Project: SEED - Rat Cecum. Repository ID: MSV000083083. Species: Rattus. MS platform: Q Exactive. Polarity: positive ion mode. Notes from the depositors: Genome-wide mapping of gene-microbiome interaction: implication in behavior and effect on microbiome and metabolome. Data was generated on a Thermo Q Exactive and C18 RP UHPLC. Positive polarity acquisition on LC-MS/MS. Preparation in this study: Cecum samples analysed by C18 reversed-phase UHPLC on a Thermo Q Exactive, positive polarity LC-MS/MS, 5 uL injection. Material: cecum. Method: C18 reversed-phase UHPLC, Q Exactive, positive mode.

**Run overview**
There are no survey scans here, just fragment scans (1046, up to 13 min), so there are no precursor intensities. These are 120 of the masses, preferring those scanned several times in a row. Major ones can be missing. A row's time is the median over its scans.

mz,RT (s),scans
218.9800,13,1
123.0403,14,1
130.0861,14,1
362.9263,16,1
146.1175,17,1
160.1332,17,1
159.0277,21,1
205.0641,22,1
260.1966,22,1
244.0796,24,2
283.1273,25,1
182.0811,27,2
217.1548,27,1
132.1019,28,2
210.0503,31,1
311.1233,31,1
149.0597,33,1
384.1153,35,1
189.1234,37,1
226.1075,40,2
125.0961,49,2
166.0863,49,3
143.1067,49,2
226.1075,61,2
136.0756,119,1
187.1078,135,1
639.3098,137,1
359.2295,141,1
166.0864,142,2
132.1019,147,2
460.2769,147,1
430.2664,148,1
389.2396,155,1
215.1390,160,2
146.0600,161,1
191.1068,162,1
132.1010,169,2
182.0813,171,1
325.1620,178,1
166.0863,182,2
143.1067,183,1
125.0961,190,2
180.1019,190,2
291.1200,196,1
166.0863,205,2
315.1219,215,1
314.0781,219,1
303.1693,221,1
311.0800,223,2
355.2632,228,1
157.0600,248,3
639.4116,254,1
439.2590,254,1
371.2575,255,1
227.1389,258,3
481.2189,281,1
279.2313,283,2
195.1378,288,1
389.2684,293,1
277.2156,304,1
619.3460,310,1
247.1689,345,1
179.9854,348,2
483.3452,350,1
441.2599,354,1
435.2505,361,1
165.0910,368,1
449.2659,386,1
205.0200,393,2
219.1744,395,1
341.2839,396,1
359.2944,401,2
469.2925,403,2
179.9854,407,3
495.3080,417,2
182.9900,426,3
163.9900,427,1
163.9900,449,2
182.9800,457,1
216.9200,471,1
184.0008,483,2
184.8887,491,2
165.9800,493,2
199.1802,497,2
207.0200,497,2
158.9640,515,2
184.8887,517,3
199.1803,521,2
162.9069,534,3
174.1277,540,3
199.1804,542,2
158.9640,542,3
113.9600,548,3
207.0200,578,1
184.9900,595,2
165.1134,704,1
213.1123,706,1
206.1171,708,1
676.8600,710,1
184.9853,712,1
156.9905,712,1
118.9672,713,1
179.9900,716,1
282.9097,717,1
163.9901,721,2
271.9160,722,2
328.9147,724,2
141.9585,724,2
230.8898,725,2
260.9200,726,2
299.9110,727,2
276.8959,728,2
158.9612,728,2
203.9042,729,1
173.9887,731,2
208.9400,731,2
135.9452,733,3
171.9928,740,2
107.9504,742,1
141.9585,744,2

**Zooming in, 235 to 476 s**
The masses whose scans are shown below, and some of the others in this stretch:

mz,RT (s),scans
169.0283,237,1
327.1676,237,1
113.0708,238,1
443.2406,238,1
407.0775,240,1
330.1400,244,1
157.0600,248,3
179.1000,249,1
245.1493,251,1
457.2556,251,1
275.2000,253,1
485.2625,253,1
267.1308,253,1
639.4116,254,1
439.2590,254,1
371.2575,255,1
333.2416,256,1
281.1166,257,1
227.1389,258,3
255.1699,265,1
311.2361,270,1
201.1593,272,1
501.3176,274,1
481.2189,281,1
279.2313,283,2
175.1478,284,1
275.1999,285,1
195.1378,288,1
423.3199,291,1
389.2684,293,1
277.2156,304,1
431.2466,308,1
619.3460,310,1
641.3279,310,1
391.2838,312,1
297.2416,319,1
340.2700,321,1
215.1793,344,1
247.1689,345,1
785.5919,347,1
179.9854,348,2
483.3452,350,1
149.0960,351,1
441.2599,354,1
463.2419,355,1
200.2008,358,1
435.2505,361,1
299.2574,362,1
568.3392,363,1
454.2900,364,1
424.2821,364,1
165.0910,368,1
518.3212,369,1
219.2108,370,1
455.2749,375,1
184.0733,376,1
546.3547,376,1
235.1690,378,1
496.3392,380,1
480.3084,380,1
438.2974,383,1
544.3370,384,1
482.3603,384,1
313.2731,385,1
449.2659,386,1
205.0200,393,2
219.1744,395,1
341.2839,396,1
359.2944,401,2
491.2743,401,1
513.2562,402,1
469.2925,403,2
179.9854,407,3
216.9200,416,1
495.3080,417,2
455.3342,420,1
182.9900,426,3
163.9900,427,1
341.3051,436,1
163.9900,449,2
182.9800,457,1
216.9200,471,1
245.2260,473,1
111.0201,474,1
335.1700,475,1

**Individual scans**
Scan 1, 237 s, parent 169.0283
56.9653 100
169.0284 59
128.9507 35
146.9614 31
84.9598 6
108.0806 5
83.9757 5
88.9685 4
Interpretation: Likely inorganic or metal-containing ion.

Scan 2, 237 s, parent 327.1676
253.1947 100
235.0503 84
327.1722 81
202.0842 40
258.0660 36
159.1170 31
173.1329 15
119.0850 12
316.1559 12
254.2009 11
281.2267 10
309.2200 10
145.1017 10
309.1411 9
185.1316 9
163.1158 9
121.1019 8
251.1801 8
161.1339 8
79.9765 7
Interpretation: Fragments with one fitting formula: 173.1329 C13H17+, 159.1170 C12H15+, 145.1017 C11H13+, 119.0850 C9H11+. No formula scored well. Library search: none.

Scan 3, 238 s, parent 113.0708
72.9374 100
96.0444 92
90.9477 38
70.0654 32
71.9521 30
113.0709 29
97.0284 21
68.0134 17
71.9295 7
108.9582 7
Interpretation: Likely formula C5H8N2O ([M+H]+, ion C5H9N2O+). Some main peaks are unassigned, so the spectrum may be mixed.

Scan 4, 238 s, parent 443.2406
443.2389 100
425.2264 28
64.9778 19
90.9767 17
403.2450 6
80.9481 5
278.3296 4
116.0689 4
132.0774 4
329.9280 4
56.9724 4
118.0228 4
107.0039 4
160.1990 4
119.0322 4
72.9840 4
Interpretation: Ion formula probably C24H36NaO6+. A better scan would help confirm this.

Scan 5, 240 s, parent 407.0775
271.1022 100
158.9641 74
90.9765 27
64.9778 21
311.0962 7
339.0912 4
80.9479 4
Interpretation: Likely inorganic or metal-containing ion.

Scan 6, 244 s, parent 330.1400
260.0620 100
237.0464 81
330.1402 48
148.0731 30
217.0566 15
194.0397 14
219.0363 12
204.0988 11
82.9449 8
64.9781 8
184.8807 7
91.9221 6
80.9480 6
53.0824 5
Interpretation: Likely formula C6H8N2O3 ([2M+NH4]+, ion C12H20N5O6+). Class: Diazines. Another ion of the same compound would help confirm this.
Peak formulas, by exact mass:
  m/z 330.1402 C12H20N5O6+ precursor
  m/z 260.0620 C7H10N5O6+
  m/z 219.0363 C5H7N4O6+
  m/z 217.0566 C6H9N4O5+
  m/z 204.0988 C7H14N3O4+

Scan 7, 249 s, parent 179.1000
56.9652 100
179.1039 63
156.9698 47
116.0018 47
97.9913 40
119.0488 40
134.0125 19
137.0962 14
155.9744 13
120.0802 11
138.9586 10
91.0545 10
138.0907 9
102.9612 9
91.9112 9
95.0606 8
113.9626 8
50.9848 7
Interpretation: No formula scored well. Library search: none.

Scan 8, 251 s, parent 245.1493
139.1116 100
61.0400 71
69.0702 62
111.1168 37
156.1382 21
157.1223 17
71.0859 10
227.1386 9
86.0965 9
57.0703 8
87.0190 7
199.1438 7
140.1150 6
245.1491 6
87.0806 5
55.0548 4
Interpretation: Tentatively 2-(carbamoylcarbamoyl)-2-ethyl-3-methylhexanoic acid, CCCC(C)C(CC)(C(=O)O)C(=O)NC(N)=O (C11H20N2O4, [M+H]+). Class: Carboxylic acids and derivatives.
Structure candidates for C11H20N2O4 [M+H]+, most likely first:
  0.67 2-(carbamoylcarbamoyl)-2-ethyl-3-methylhexanoic acid, CCCC(C)C(CC)(C(=O)O)C(=O)NC(N)=O
  0.33 other
Peak formulas, by exact mass:
  m/z 245.1491 C11H21N2O4+ precursor
  m/z 227.1386 C11H19N2O3+
  m/z 199.1438 C10H19N2O2+
  m/z 157.1223 C9H17O2+
  m/z 156.1382 C9H18NO+
  m/z 139.1116 C9H15O+
  m/z 111.1168 C8H15+
  m/z 87.0806 C5H11O+
  m/z 87.0190 C2H3N2O2+
  m/z 86.0965 C5H12N+
  m/z 71.0859 C5H11+
  m/z 69.0702 C5H9+
  m/z 57.0703 C4H9+
  m/z 55.0548 C4H7+

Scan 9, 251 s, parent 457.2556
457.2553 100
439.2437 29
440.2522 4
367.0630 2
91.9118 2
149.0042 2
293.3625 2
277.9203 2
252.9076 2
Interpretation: Ion formula probably C25H38NaO6+.
Peak formulas, by exact mass:
  m/z 457.2553 C25H38NaO6+ precursor
  m/z 440.2522 C25H37NaO5+•
  m/z 439.2437 C25H36NaO5+

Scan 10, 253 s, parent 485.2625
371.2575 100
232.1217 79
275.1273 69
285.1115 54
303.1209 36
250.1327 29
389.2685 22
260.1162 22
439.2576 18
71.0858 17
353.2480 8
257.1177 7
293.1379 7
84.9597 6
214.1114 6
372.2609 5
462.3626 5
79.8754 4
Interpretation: Losses from the precursor: CH2O2 to 439.2576. Fragments with one fitting formula: 71.0858 C5H11+. No formula scored well. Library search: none.

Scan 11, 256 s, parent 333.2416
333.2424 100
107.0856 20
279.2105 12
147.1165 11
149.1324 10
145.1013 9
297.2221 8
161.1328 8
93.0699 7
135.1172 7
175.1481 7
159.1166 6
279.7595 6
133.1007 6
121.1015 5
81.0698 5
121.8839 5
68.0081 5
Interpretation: Likely formula C21H32O3 ([M+H]+, ion C21H33O3+).
Structure candidates for C21H32O3 [M+H]+, most likely first:
  0.12 oxymetholone, CC12CC(=CO)C(=O)CC1CCC1C2CCC2(C)C1CCC2(C)O
  0.04 Alfaxalone, CC(=O)C1CCC2C3CCC4CC(O)CCC4(C)C3C(=O)CC12C
  0.03 CC(=O)C1=CCC2C3CCC4CC(O)C(O)CC4(C)C3CCC12C
  0.03 CC12CCC3C(CCC4CC(O)CCC43C)C1CC=C2C(=O)CO (in silico)
  0.78 other
Peak formulas, by exact mass:
  m/z 333.2424 C21H33O3+ precursor
  m/z 297.2221 C21H29O+
  m/z 279.2105 C21H27+
  m/z 175.1481 C13H19+
  m/z 161.1328 C12H17+
  m/z 159.1166 C12H15+
  m/z 149.1324 C11H17+
  m/z 147.1165 C11H15+
  m/z 145.1013 C11H13+
  m/z 135.1172 C10H15+
  m/z 133.1007 C10H13+
  m/z 121.1015 C9H13+
  m/z 107.0856 C8H11+
  m/z 93.0699 C7H9+
  m/z 81.0698 C6H9+

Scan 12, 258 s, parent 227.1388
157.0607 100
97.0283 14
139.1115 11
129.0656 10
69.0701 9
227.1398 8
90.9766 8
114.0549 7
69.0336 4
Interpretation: [M+H]+ of C11H18N2O3, probably pentobarbital, CCCC(C)C1(CC)C(=O)NC(=O)NC1=O. Class: Diazines.
Structure candidates for C11H18N2O3 [M+H]+, most likely first:
  0.82 pentobarbital, CCCC(C)C1(CC)C(=O)NC(=O)NC1=O
  0.04 5-ethyl-5-pentan-3-yl-1,3-diazinane-2,4,6-trione, CCC(CC)C1(CC)C(=O)NC(=O)NC1=O
  0.03 Amobarbital, CCC1(CCC(C)C)C(=O)N=C(O)NC1=O
  0.11 other
Peak formulas, by exact mass:
  m/z 227.1398 C11H19N2O3+ precursor
  m/z 157.0607 C6H9N2O3+
  m/z 139.1115 C9H15O+
  m/z 129.0656 C5H9N2O2+
  m/z 114.0549 C5H8NO2+
  m/z 97.0283 C5H5O2+
  m/z 69.0701 C5H9+
  m/z 69.0336 C4H5O+

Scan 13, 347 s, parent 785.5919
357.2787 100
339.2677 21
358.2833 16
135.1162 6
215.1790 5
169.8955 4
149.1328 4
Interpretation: Ion formula C48H81O8+; adduct and structure open. Class: Steroids and steroid derivatives.
Peak formulas, by exact mass:
  m/z 357.2787 C24H37O2+
  m/z 339.2677 C24H35O+
  m/z 215.1790 C16H23+
  m/z 149.1328 C11H17+
  m/z 135.1162 C10H15+

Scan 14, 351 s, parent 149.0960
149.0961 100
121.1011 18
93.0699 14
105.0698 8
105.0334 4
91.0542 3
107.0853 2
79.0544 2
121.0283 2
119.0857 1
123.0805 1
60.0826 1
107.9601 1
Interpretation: Ion formula C10H13O+; adduct and structure open.
Peak formulas, by exact mass:
  m/z 149.0961 C10H13O+ precursor
  m/z 123.0805 C8H11O+
  m/z 121.1011 C9H13+
  m/z 119.0857 C9H11+
  m/z 107.0853 C8H11+
  m/z 105.0698 C8H9+
  m/z 105.0334 C7H5O+
  m/z 93.0699 C7H9+
  m/z 91.0542 C7H7+
  m/z 79.0544 C6H7+

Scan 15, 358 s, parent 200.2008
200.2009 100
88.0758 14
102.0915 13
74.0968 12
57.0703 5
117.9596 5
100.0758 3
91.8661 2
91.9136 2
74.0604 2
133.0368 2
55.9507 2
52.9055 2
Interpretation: Likely formula C12H25NO ([M+H]+, ion C12H26NO+). Class: Fatty Acyls.
Structure candidates for C12H25NO [M+H]+, most likely first:
  0.09 N,N-diethyloctanamide, CCCCCCCC(=O)N(CC)CC
  0.07 Dodecanamide, CCCCCCCCCCCC(N)=O
  0.84 other
Peak formulas, by exact mass:
  m/z 200.2009 C12H26NO+ precursor
  m/z 102.0915 C5H12NO+
  m/z 100.0758 C5H10NO+
  m/z 88.0758 C4H10NO+
  m/z 74.0968 C4H12N+
  m/z 74.0604 C3H8NO+
  m/z 57.0703 C4H9+

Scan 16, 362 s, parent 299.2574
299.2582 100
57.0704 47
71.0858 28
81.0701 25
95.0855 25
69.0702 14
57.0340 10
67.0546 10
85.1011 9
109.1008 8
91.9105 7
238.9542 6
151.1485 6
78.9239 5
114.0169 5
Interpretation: Ion formula C18H35O3+; adduct and structure open. Class: Glycerolipids.
Peak formulas, by exact mass:
  m/z 299.2582 C18H35O3+ precursor
  m/z 151.1485 C11H19+
  m/z 109.1008 C8H13+
  m/z 95.0855 C7H11+
  m/z 85.1011 C6H13+
  m/z 81.0701 C6H9+
  m/z 71.0858 C5H11+
  m/z 69.0702 C5H9+
  m/z 67.0546 C5H7+
  m/z 57.0704 C4H9+
  m/z 57.0340 C3H5O+

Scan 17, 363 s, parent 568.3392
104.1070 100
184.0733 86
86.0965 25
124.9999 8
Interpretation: lysophosphatidylcholine; LPC 22:6; C30H50NO7P; [M+H]+.
Peak formulas, by exact mass:
  m/z 184.0733 C5H15NO4P+
  m/z 124.9999 C2H6O4P+
  m/z 104.1070 C5H14NO+
  m/z 86.0965 C5H12N+

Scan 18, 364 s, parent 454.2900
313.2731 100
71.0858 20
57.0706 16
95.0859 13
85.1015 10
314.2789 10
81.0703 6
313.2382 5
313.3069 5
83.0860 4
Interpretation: Lipid: LPE 16:0 (C21H44NO7P, [M+H]+).
Peak formulas, by exact mass:
  m/z 313.2731 C19H37O3+
  m/z 313.2382 C18H33O4+
  m/z 95.0859 C7H11+
  m/z 85.1015 C6H13+
  m/z 83.0860 C6H11+
  m/z 81.0703 C6H9+
  m/z 71.0858 C5H11+
  m/z 57.0706 C4H9+

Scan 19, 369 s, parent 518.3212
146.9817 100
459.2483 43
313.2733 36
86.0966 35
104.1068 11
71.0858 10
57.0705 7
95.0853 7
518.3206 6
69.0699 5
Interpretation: [M+Na]+ of C24H50NO7P. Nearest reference: LPC 16:0; the fit is partial. Compound class: lysophosphatidylcholine.
Peak formulas, by exact mass:
  m/z 518.3206 C24H50NNaO7P+ precursor
  m/z 459.2483 C21H41NaO7P+
  m/z 313.2733 C19H37O3+
  m/z 146.9817 C2H5NaO4P+
  m/z 104.1068 C5H14NO+
  m/z 95.0853 C7H11+
  m/z 86.0966 C5H12N+
  m/z 71.0858 C5H11+
  m/z 69.0699 C5H9+
  m/z 57.0705 C4H9+

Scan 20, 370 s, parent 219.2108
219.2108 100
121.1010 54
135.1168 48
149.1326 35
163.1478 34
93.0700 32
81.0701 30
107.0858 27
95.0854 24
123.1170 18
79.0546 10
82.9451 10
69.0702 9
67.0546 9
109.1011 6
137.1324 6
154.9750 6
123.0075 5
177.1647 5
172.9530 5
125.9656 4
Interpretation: Ion formula C16H27+; adduct and structure open.
Peak formulas, by exact mass:
  m/z 219.2108 C16H27+ precursor
  m/z 177.1647 C13H21+
  m/z 163.1478 C12H19+
  m/z 149.1326 C11H17+
  m/z 137.1324 C10H17+
  m/z 135.1168 C10H15+
  m/z 123.1170 C9H15+
  m/z 121.1010 C9H13+
  m/z 109.1011 C8H13+
  m/z 107.0858 C8H11+
  m/z 95.0854 C7H11+
  m/z 93.0700 C7H9+
  m/z 81.0701 C6H9+
  m/z 79.0546 C6H7+
  m/z 69.0702 C5H9+
  m/z 67.0546 C5H7+

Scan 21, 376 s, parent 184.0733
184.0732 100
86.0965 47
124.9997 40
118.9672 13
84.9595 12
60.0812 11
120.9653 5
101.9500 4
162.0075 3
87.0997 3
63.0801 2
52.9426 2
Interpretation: Ion formula C5H15NO4P+; adduct and structure open. Class: Organonitrogen compounds.
Peak formulas, by exact mass:
  m/z 184.0732 C5H15NO4P+ precursor
  m/z 124.9997 C2H6O4P+
  m/z 86.0965 C5H12N+
  m/z 60.0812 C3H10N+

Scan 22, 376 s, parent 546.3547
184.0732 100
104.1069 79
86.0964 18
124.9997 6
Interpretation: lysophosphatidylcholine; LPC 20:3; C28H52NO7P; [M+H]+. Double-bond position and branching are not determined.
Peak formulas, by exact mass:
  m/z 184.0732 C5H15NO4P+
  m/z 124.9997 C2H6O4P+
  m/z 104.1069 C5H14NO+
  m/z 86.0964 C5H12N+

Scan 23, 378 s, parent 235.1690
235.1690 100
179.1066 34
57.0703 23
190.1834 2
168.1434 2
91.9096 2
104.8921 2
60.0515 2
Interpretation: Likely formula C15H22O2 ([M+H]+, ion C15H23O2+).
Structure candidates for C15H22O2 [M+H]+, most likely first:
  0.46 3,5-Ditert-butyl-4-hydroxybenzaldehyde, CC(C)(C)c1cc(C=O)cc(C(C)(C)C)c1O
  0.07 3,5-Di-tert-butylsalicylaldehyde, CC(C)(C)c1cc(C=O)c(O)c(C(C)(C)C)c1
  0.47 other
Peak formulas, by exact mass:
  m/z 235.1690 C15H23O2+ precursor
  m/z 179.1066 C11H15O2+
  m/z 57.0703 C4H9+

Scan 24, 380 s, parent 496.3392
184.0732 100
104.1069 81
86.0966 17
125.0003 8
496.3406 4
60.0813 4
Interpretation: Fragments are those of a lysophosphatidylcholine. Mass fits LPC 16:0, C24H50NO7P, as [M+H]+. Branching and the place of the chain on the backbone are not determined.
Peak formulas, by exact mass:
  m/z 496.3406 C24H51NO7P+ precursor
  m/z 184.0732 C5H15NO4P+
  m/z 125.0003 C2H6O4P+
  m/z 104.1069 C5H14NO+
  m/z 86.0966 C5H12N+
  m/z 60.0813 C3H10N+

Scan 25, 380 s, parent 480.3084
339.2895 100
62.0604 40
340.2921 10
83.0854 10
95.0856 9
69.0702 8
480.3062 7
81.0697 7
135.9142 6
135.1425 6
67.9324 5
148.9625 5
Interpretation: Level 3: LPE 18:1 | C23H46NO7P | [M+H]+.
Peak formulas, by exact mass:
  m/z 480.3062 C23H47NO7P+ precursor
  m/z 339.2895 C21H39O3+
  m/z 148.9625 C3H2O5P+
  m/z 95.0856 C7H11+
  m/z 83.0854 C6H11+
  m/z 81.0697 C6H9+
  m/z 69.0702 C5H9+
  m/z 62.0604 C2H8NO+

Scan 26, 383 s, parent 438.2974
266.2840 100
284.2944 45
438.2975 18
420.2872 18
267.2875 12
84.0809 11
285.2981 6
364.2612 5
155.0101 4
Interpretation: LPE O-16:1, C21H44NO6P, [M+H]+ (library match). Class: ether lysophosphatidylethanolamine.
Peak formulas, by exact mass:
  m/z 438.2975 C21H45NO6P+ precursor
  m/z 420.2872 C21H43NO5P+
  m/z 364.2612 C18H39NO4P+
  m/z 284.2944 C18H38NO+
  m/z 266.2840 C18H36N+
  m/z 155.0101 C3H8O5P+
  m/z 84.0809 C5H10N+

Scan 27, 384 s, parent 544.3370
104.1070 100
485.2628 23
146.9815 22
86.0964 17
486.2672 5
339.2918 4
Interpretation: Lipid LPC 18:1 (C26H52NO7P, [M+Na]+), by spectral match. Class: lysophosphatidylcholine.
Peak formulas, by exact mass:
  m/z 485.2628 C23H43NaO7P+
  m/z 146.9815 C2H5NaO4P+
  m/z 104.1070 C5H14NO+
  m/z 86.0964 C5H12N+

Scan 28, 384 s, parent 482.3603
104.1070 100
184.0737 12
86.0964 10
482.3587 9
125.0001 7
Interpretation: [M+H]+ of LPC O-16:0, C24H52NO6P; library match, given at the level the spectrum supports. Compound class: ether lysophosphatidylcholine.
Peak formulas, by exact mass:
  m/z 482.3587 C24H53NO6P+ precursor
  m/z 184.0737 C5H15NO4P+
  m/z 125.0001 C2H6O4P+
  m/z 104.1070 C5H14NO+
  m/z 86.0964 C5H12N+

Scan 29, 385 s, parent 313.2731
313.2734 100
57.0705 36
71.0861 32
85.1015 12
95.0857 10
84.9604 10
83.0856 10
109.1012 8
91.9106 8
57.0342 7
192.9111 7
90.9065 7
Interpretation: Ion formula C19H37O3+; adduct and structure open. Class: Glycerolipids.
Peak formulas, by exact mass:
  m/z 313.2734 C19H37O3+ precursor
  m/z 109.1012 C8H13+
  m/z 95.0857 C7H11+
  m/z 85.1015 C6H13+
  m/z 83.0856 C6H11+
  m/z 71.0861 C5H11+
  m/z 57.0705 C4H9+
  m/z 57.0342 C3H5O+

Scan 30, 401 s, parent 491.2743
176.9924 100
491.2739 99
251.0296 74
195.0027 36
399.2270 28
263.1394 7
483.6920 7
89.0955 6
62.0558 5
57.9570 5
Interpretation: Likely the lipid LPG O-16:1 (C22H45O8P, [M+Na]+).
Peak formulas, by exact mass:
  m/z 491.2739 C22H45NaO8P+ precursor
  m/z 399.2270 C19H37NaO5P+
  m/z 263.1394 C10H25NaO4P+
  m/z 251.0296 C6H13NaO7P+
  m/z 195.0027 C3H9NaO6P+
  m/z 176.9924 C3H7NaO5P+
  m/z 89.0955 C5H13O+

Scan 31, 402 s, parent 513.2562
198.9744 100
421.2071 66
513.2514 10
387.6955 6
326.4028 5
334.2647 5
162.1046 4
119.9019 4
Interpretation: Comes out with scan 30, and together they fit one molecule, C22H45O8P, as [M+Na]+ there and [M+2Na-H]+ here. Going by this scan only: Candidate ion formulas, none certain: C26H38N2NaO7+, score 0.19. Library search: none.

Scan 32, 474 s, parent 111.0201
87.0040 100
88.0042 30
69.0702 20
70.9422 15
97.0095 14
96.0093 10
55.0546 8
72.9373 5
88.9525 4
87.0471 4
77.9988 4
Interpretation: No formula scored well. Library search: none.

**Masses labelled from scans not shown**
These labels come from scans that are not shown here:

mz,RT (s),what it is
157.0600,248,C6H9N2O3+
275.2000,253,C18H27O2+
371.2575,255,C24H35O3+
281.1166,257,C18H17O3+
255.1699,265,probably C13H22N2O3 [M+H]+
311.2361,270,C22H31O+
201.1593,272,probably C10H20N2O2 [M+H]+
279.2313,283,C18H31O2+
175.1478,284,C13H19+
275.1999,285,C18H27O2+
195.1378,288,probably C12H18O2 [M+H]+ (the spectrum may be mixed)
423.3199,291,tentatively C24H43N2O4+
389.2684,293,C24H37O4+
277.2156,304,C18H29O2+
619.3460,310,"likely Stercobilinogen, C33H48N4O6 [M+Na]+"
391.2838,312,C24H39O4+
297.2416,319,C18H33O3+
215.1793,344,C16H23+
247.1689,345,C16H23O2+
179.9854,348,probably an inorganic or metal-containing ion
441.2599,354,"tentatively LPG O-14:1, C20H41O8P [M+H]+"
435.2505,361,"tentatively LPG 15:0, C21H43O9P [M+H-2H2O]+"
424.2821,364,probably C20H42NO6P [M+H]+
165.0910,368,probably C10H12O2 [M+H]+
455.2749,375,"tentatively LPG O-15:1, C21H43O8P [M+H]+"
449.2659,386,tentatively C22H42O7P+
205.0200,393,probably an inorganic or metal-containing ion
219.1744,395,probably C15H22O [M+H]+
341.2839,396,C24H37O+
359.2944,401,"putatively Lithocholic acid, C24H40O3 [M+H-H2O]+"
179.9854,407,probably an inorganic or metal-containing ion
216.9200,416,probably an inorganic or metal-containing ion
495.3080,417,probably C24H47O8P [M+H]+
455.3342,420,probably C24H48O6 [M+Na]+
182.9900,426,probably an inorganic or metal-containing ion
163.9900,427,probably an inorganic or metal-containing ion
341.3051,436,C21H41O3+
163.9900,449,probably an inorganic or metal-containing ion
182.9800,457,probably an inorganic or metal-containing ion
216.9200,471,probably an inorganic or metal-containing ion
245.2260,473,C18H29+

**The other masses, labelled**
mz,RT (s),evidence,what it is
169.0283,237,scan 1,probably an inorganic or metal-containing ion
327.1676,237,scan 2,unlabelled
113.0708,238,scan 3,probably C5H8N2O [M+H]+ (the spectrum may be mixed)
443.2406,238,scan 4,tentatively C24H36NaO6+
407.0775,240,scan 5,probably an inorganic or metal-containing ion
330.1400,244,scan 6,probably C6H8N2O3 [2M+NH4]+
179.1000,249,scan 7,unlabelled
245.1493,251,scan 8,"tentatively 2-(carbamoylcarbamoyl)-2-ethyl-3-methylhexanoic acid, C11H20N2O4 [M+H]+"
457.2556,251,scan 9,tentatively C25H38NaO6+
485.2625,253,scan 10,unlabelled
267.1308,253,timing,probably [M+Na]+ of the molecule that gives 245.1493 (C11H20N2O4)
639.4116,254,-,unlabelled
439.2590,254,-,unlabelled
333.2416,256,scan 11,probably C21H32O3 [M+H]+
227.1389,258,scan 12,"likely pentobarbital, C11H18N2O3 [M+H]+"
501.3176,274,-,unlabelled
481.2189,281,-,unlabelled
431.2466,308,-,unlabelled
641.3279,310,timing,probably [M+2Na-H]+ of the molecule that gives 619.3460 (likely Stercobilinogen)
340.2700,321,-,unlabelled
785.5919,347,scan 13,C48H81O8+
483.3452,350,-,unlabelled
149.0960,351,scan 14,C10H13O+
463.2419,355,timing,probably [M+Na]+ of the molecule that gives 441.2599 (tentatively LPG O-14:1)
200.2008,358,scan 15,probably C12H25NO [M+H]+
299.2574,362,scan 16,C18H35O3+
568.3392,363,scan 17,"LPC 22:6, C30H50NO7P [M+H]+"
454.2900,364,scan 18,"LPE 16:0, C21H44NO7P [M+H]+"
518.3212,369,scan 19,"tentatively LPC 16:0 or an isomer, C24H50NO7P [M+Na]+"
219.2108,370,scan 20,C16H27+
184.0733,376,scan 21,C5H15NO4P+
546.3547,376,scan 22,"LPC 20:3, C28H52NO7P [M+H]+"
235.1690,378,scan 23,probably C15H22O2 [M+H]+
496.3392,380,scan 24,"LPC 16:0, C24H50NO7P [M+H]+"
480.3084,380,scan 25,"LPE 18:1, C23H46NO7P [M+H]+"
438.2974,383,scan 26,"putatively LPE O-16:1, C21H44NO6P [M+H]+"
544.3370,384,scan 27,"putatively LPC 18:1, C26H52NO7P [M+Na]+"
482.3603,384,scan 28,"putatively LPC O-16:0, C24H52NO6P [M+H]+"
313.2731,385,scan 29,C19H37O3+
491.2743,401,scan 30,"likely LPG O-16:1, C22H45O8P [M+Na]+"
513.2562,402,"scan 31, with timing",probably [M+2Na-H]+ of the molecule that gives 491.2743 (likely LPG O-16:1)
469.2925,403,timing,probably [M+H]+ of the molecule that gives 491.2743 (likely LPG O-16:1)
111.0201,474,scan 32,unlabelled
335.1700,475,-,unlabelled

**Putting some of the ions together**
- At 251 s, 2 masses probably come from one molecule, tentatively 2-(carbamoylcarbamoyl)-2-ethyl-3-methylhexanoic acid (C11H20N2O4): 245.1493 [M+H]+ and 267.1308 [M+Na]+.
- At 310 s, 2 masses probably come from one molecule, likely Stercobilinogen (C33H48N4O6): 619.3460 [M+Na]+ and 641.3279 [M+2Na-H]+.
- At 354 s, 2 masses probably come from one molecule, tentatively LPG O-14:1 (C20H41O8P): 441.2599 [M+H]+ and 463.2419 [M+Na]+.
- At 401 s, 3 masses probably come from one molecule, likely LPG O-16:1 (C22H45O8P): 491.2743 [M+Na]+, 469.2925 [M+H]+ and 513.2562 [M+2Na-H]+.